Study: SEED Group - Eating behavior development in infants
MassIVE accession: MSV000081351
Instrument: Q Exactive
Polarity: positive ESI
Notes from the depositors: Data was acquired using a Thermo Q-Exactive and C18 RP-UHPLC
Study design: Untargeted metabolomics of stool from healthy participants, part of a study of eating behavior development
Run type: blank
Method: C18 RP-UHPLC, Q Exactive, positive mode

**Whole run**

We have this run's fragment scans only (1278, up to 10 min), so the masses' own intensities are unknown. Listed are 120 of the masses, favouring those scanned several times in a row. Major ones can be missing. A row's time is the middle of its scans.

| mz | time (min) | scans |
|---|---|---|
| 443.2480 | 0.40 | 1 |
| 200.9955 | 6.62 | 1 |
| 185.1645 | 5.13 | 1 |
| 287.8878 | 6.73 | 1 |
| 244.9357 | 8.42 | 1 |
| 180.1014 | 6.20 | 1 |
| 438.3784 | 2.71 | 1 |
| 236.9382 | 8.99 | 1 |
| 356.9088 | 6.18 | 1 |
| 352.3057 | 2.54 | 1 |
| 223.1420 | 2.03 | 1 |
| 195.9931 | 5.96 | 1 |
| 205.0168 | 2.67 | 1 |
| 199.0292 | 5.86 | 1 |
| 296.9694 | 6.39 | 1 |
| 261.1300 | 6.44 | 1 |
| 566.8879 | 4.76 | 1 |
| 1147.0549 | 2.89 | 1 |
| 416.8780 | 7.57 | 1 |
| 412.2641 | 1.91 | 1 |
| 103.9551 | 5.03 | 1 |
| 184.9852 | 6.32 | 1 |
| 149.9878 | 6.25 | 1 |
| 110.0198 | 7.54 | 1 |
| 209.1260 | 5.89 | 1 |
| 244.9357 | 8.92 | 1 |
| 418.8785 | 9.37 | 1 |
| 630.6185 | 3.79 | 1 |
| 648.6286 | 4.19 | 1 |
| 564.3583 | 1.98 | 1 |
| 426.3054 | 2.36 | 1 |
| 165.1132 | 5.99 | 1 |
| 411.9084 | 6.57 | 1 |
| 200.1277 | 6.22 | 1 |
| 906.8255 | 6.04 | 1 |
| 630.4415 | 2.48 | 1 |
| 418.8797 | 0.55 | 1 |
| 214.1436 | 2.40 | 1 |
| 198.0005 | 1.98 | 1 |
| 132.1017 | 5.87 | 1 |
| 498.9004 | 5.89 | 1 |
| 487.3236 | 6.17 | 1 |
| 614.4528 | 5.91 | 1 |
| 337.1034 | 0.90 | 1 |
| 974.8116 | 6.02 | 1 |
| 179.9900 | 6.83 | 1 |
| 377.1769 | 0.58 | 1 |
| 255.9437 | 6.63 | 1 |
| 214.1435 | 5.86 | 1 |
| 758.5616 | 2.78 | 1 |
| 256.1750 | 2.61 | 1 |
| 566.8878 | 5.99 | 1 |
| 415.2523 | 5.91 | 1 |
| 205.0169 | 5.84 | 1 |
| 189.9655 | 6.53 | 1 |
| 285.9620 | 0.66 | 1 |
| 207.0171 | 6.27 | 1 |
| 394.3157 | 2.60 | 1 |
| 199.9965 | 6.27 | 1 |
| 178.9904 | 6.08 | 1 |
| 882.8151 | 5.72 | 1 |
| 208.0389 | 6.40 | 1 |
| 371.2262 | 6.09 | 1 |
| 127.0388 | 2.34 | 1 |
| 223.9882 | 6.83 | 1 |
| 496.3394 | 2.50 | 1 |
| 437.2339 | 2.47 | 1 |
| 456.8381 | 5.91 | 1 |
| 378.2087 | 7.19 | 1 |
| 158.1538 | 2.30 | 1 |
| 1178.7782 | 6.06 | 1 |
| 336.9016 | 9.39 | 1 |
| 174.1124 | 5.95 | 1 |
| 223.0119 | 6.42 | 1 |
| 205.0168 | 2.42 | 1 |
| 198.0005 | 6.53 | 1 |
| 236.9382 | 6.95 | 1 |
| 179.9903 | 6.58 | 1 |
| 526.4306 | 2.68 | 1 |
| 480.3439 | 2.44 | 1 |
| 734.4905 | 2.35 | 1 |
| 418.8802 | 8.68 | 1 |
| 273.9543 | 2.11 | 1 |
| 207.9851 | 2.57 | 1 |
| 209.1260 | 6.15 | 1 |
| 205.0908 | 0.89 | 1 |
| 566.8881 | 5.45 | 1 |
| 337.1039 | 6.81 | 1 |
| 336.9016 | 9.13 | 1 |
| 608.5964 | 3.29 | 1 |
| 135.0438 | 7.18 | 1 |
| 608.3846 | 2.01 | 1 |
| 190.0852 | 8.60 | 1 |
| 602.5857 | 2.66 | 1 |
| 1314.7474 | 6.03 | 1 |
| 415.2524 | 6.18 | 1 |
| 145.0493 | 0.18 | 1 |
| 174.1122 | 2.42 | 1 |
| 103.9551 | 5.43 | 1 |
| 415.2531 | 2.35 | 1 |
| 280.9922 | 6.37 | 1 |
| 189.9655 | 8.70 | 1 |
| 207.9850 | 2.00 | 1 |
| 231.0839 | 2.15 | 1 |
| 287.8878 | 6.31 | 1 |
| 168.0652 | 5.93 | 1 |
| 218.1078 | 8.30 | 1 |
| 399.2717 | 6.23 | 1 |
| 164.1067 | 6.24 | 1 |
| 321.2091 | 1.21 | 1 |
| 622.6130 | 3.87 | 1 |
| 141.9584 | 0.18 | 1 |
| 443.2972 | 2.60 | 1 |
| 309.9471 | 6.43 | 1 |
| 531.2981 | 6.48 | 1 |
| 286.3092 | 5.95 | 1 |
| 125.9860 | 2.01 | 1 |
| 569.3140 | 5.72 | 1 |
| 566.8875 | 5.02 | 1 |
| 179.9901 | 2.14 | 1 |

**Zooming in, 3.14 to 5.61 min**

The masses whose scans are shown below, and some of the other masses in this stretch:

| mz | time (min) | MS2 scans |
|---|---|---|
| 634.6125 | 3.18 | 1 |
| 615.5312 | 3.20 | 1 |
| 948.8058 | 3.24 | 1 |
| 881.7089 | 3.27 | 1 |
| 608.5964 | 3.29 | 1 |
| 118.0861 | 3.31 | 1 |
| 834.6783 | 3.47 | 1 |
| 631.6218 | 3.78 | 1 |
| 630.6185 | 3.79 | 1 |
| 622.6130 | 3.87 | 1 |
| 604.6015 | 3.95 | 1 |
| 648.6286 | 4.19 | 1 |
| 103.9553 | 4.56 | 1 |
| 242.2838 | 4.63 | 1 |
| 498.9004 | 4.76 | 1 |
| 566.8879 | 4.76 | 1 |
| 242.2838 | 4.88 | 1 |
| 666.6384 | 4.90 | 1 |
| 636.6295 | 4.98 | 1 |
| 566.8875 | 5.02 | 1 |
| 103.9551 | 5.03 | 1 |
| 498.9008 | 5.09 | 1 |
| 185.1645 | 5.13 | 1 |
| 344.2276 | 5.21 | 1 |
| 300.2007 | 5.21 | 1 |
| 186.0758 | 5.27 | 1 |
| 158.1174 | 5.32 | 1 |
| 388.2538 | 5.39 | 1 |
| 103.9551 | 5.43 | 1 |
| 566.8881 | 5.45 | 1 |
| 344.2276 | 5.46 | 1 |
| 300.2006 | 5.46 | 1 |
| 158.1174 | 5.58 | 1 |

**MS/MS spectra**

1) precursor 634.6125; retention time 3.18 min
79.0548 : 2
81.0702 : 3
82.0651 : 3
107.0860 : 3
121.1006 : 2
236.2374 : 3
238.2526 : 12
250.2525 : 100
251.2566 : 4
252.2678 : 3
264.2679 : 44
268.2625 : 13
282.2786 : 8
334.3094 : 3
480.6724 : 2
ceramide; Cer 41:2;O2; C41H79NO3; [M+H]+.
Peaks:
- 238.2526 C16H32N+
- 250.2525 C17H32N+
- 264.2679 C18H34N+
- 268.2625 C17H34NO+
- 282.2786 C18H36NO+

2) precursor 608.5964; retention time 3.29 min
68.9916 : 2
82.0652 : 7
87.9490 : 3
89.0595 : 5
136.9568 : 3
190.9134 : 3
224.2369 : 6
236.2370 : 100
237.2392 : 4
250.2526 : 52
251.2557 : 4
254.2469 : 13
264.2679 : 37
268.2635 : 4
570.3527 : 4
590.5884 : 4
Tentatively the lipid Cer 39:1;O2 (C39H77NO3, [M+H]+). Estimated probability 0.64.
Peaks:
- 82.0652 C5H8N+
- 224.2369 C15H30N+
- 236.2370 C16H30N+
- 250.2526 C17H32N+
- 254.2469 C16H32NO+
- 264.2679 C18H34N+
- 268.2635 C17H34NO+
- 590.5884 C39H76NO2+ loss of H2O

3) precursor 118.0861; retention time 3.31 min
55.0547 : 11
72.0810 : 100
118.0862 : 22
Composition C5H12NO2+; not identified further. Estimated probability 1.00.
Peaks:
- 55.0547 C4H7+ loss of CH5NO2
- 72.0810 C4H10N+ loss of CH2O2
- 118.0862 precursor

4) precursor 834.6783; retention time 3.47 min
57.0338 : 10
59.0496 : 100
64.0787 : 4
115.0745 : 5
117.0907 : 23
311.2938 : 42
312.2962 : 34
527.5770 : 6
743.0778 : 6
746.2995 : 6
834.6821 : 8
Fragments with one fitting formula: 59.0496 C3H7O+, 57.0338 C3H5O+.

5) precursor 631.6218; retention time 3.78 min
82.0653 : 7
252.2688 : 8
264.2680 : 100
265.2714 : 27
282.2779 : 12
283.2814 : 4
Tentatively the lipid Cer 42:2;O2 (C42H81NO3, [M+H-H2O]+). What was isolated is the M+1 isotope of that ion. Estimated probability 0.62.

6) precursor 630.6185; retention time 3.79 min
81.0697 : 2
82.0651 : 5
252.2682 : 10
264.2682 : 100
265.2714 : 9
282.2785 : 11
Cer 18:1;O2/24:1, C42H81NO3, [M+H-H2O]+; ceramide by its class-specific fragments. Double-bond positions are not determined.
Peaks:
- 82.0651 C5H8N+
- 252.2682 C17H34N+
- 264.2682 C18H34N+
- 282.2785 C18H36NO+

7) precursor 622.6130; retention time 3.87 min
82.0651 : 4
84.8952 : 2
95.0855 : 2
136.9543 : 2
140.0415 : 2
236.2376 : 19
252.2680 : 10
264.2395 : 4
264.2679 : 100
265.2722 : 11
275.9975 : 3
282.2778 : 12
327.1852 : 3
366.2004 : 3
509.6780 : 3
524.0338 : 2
Fragments are those of a ceramide. Mass fits Cer 18:1;O2/22:0, C40H79NO3, as [M+H]+.
Peaks:
- 82.0651 C5H8N+
- 236.2376 C16H30N+
- 252.2680 C17H34N+
- 264.2679 C18H34N+
- 282.2778 C18H36NO+

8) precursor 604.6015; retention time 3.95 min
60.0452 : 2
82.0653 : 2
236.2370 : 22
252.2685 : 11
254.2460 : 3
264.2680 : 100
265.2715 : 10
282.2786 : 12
The fragments point to ceramide: Cer 18:1;O2/22:0, C40H79NO3, [M+H-H2O]+.
Peaks:
- 236.2370 C16H30N+
- 252.2685 C17H34N+
- 264.2680 C18H34N+
- 282.2786 C18H36NO+

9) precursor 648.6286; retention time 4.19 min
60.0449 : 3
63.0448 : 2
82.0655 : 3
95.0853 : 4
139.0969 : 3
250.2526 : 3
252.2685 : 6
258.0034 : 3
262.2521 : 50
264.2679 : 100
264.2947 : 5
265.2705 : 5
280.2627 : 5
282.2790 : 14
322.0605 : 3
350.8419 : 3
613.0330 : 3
Lipid: Cer 42:2;O2 (C42H81NO3, [M+H]+). Only the total of carbons and double bonds is known.
Peaks:
- 252.2685 C17H34N+
- 262.2521 C18H32N+
- 264.2679 C18H34N+
- 280.2627 C18H34NO+
- 282.2790 C18H36NO+

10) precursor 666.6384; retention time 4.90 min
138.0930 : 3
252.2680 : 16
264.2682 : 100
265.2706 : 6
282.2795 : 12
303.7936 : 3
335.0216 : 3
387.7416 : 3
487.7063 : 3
C42H84NO4+; most likely C42H83NO4 as [M+H]+. No structure assigned. Estimated probability 0.98.
Peaks:
- 252.2680 C17H34N+
- 264.2682 C18H34N+
- 282.2795 C18H36NO+

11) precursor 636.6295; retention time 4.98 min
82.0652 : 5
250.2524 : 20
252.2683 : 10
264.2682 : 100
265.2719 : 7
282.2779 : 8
Lipid: Cer 18:1;O2/23:0 (C41H81NO3, [M+H]+).
Peaks:
- 82.0652 C5H8N+
- 250.2524 C17H32N+
- 252.2683 C17H34N+
- 264.2682 C18H34N+
- 282.2779 C18H36NO+

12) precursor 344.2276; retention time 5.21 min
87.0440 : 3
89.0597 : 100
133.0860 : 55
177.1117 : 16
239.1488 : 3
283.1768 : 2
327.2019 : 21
C14H30O8, seen as [M+NH4]+; assigned to heptaethylene glycol, OCCOCCOCCOCCOCCOCCOCCO. Estimated probability 0.96.
Peaks:
- 89.0597 C4H9O2+ (*CCOCCO)
- 133.0860 C6H13O3+ (*CCOCCOCCO)
- 177.1117 C8H17O4+ (*CCOCCOCCOCCO)
- 327.2019 C14H31O8+ loss of NH3
Chance of each structure for C14H30O8 [M+NH4]+:
- heptaethylene glycol, OCCOCCOCCOCCOCCOCCOCCO: 0.96
- none of these: 0.04

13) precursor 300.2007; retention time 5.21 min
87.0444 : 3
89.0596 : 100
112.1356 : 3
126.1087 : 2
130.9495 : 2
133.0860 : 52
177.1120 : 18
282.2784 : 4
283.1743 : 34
C12H26O7, seen as [M+NH4]+; assigned to Hexaethylene glycol, OCCOCCOCCOCCOCCOCCO. Estimated probability 0.94.
Peaks:
- 89.0596 C4H9O2+ (*CCOCCO)
- 133.0860 C6H13O3+ (*CCOCCOCCO)
- 283.1743 C12H27O7+ loss of NH3
Chance of each structure for C12H26O7 [M+NH4]+:
- Hexaethylene glycol, OCCOCCOCCOCCOCCOCCO: 0.94
- none of these: 0.06

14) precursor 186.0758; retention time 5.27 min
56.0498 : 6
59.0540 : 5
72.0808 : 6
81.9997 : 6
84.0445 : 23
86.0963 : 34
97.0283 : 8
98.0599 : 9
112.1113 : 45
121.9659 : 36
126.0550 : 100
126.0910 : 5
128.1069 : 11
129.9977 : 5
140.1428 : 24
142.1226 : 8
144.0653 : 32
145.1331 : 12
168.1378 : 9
Composition C8H12NO4+; not identified further. Estimated probability 1.00.
Peaks:
- 56.0498 C3H6N+
- 72.0808 C4H10N+
- 84.0445 C4H6NO+
- 86.0963 C5H12N+ loss of C3O4
- 97.0283 C5H5O2+ loss of C3H7NO2
- 98.0599 C5H8NO+ loss of C3H4O3
- 126.0550 C6H8NO2+ loss of C2H4O2
- 144.0653 C6H10NO3+ loss of C2H2O

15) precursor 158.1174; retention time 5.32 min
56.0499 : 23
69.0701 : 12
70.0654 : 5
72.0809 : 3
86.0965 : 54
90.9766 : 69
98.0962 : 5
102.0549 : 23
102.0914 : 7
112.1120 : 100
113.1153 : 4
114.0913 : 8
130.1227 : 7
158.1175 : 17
C8H16NO2+; most likely C8H15NO2 as [M+H]+. No structure assigned. Estimated probability 0.90. Likely class: Carboxylic acids and derivatives.
Peaks:
- 56.0499 C3H6N+
- 69.0701 C5H9+ loss of C3H7NO2
- 70.0654 C4H8N+ loss of C4H8O2
- 86.0965 C5H12N+ loss of C3H4O2
- 98.0962 C6H12N+ loss of C2H4O2
- 102.0549 C4H8NO2+ loss of C4H8
- 102.0914 C5H12NO+ loss of C3H4O
- 112.1120 C7H14N+ loss of CH2O2
- 114.0913 C6H12NO+ loss of C2H4O
- 130.1227 C7H16NO+ loss of CO
- 158.1175 precursor
Chance of each structure for C8H15NO2 [M+H]+:
- 2-(ethenylamino)-4-methylpentanoic acid, C=CNC(CC(C)C)C(=O)O: 0.07
- 2-methyl-4-(2-methylpropyl)-1,3-oxazolidin-5-one, CC(C)CC1NC(C)OC1=O: 0.07
- none of these: 0.86

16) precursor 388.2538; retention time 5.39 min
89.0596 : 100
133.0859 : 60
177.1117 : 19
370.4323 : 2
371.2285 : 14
C16H34O9, seen as [M+NH4]+; assigned to Octaethylene glycol, OCCOCCOCCOCCOCCOCCOCCOCCO. Estimated probability 0.91.
Peaks:
- 89.0596 C4H9O2+ (*CCOCCO)
- 133.0859 C6H13O3+ (*CCOCCOCCO)
- 177.1117 C8H17O4+ (*CCOCCOCCOCCO)
- 371.2285 C16H35O9+ loss of NH3
Chance of each structure for C16H34O9 [M+NH4]+:
- Octaethylene glycol, OCCOCCOCCOCCOCCOCCOCCOCCO: 0.91
- none of these: 0.09

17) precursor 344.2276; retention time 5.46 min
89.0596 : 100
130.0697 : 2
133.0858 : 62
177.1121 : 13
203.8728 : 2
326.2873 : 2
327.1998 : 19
C14H30O8, seen as [M+NH4]+; assigned to heptaethylene glycol, OCCOCCOCCOCCOCCOCCOCCO. Estimated probability 0.95.
Peaks:
- 89.0596 C4H9O2+ (*CCOCCO)
- 133.0858 C6H13O3+ (*CCOCCOCCO)
- 177.1121 C8H17O4+ (*CCOCCOCCOCCO)
- 327.1998 C14H31O8+ loss of NH3
Chance of each structure for C14H30O8 [M+NH4]+:
- heptaethylene glycol, OCCOCCOCCOCCOCCOCCOCCO: 0.95
- none of these: 0.05

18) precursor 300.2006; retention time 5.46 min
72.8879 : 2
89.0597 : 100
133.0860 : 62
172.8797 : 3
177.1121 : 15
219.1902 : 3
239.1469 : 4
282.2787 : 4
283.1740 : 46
C12H26O7, seen as [M+NH4]+; assigned to Hexaethylene glycol, OCCOCCOCCOCCOCCOCCO. Estimated probability 0.94. Likely class: Organooxygen compounds.
Peaks:
- 89.0597 C4H9O2+ (*CCOCCO)
- 133.0860 C6H13O3+ (*CCOCCOCCO)
- 283.1740 C12H27O7+ loss of NH3
Chance of each structure for C12H26O7 [M+NH4]+:
- Hexaethylene glycol, OCCOCCOCCOCCOCCOCCO: 0.94
- none of these: 0.06

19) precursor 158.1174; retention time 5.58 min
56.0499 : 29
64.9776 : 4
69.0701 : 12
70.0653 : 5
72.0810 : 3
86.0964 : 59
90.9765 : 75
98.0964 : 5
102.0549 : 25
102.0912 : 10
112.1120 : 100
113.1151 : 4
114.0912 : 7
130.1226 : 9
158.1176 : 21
C8H16NO2+; most likely C8H15NO2 as [M+H]+. No structure assigned. Estimated probability 0.90. Likely class: Carboxylic acids and derivatives.
Peaks:
- 56.0499 C3H6N+
- 69.0701 C5H9+ loss of C3H7NO2
- 70.0653 C4H8N+ loss of C4H8O2
- 86.0964 C5H12N+ loss of C3H4O2
- 98.0964 C6H12N+ loss of C2H4O2
- 102.0549 C4H8NO2+ loss of C4H8
- 102.0912 C5H12NO+ loss of C3H4O
- 112.1120 C7H14N+ loss of CH2O2
- 114.0912 C6H12NO+ loss of C2H4O
- 130.1226 C7H16NO+ loss of CO
- 158.1176 precursor
Chance of each structure for C8H15NO2 [M+H]+:
- 2-(ethenylamino)-4-methylpentanoic acid, C=CNC(CC(C)C)C(=O)O: 0.07
- 2-methyl-4-(2-methylpropyl)-1,3-oxazolidin-5-one, CC(C)CC1NC(C)OC1=O: 0.07
- none of these: 0.86

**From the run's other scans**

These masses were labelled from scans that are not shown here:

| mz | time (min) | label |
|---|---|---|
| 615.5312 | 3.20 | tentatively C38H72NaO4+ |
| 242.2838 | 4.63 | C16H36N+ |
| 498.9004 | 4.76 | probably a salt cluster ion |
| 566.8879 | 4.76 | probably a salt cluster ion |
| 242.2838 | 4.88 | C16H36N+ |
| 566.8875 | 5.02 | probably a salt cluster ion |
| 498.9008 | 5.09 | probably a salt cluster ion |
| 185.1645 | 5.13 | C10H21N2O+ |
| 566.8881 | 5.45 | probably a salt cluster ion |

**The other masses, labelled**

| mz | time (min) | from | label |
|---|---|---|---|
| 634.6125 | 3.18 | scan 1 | Cer 41:2;O2, C41H79NO3 [M+H]+ |
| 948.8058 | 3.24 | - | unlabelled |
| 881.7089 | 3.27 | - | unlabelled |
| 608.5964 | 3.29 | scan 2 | tentatively Cer 39:1;O2, C39H77NO3 [M+H]+ |
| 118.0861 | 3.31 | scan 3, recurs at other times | C5H12NO2+ (perhaps background, or a peak's tail) |
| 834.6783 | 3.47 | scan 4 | unlabelled |
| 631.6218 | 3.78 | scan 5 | perhaps an isotope peak of C42H80NO2+ |
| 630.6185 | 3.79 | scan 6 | Cer 18:1;O2/24:1, C42H81NO3 [M+H-H2O]+ |
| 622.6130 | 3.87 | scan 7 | Cer 18:1;O2/22:0, C40H79NO3 [M+H]+ |
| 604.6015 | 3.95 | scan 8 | Cer 18:1;O2/22:0, C40H79NO3 [M+H-H2O]+ |
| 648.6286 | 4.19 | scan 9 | Cer 42:2;O2, C42H81NO3 [M+H]+ |
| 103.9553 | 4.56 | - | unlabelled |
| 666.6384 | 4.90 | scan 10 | probably C42H83NO4 [M+H]+ |
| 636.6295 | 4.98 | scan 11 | Cer 18:1;O2/23:0, C41H81NO3 [M+H]+ |
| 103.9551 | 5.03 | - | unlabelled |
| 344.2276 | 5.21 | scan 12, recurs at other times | heptaethylene glycol, C14H30O8 [M+NH4]+, usually a lab contaminant (perhaps background, or a peak's tail) |
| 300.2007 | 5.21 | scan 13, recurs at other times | Hexaethylene glycol, C12H26O7 [M+NH4]+, usually a lab contaminant (perhaps background, or a peak's tail) |
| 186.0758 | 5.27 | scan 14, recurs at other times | C8H12NO4+ (perhaps background, or a peak's tail) |
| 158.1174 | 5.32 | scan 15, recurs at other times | probably C8H15NO2 [M+H]+ (perhaps background, or a peak's tail) |
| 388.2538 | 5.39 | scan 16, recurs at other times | Octaethylene glycol, C16H34O9 [M+NH4]+, usually a lab contaminant (perhaps background, or a peak's tail) |
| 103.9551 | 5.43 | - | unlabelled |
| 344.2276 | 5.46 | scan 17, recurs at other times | heptaethylene glycol, C14H30O8 [M+NH4]+, usually a lab contaminant (perhaps background, or a peak's tail) |
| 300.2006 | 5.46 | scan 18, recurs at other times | Hexaethylene glycol, C12H26O7 [M+NH4]+, usually a lab contaminant (perhaps background, or a peak's tail) |
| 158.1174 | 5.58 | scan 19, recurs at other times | probably C8H15NO2 [M+H]+ (perhaps background, or a peak's tail) |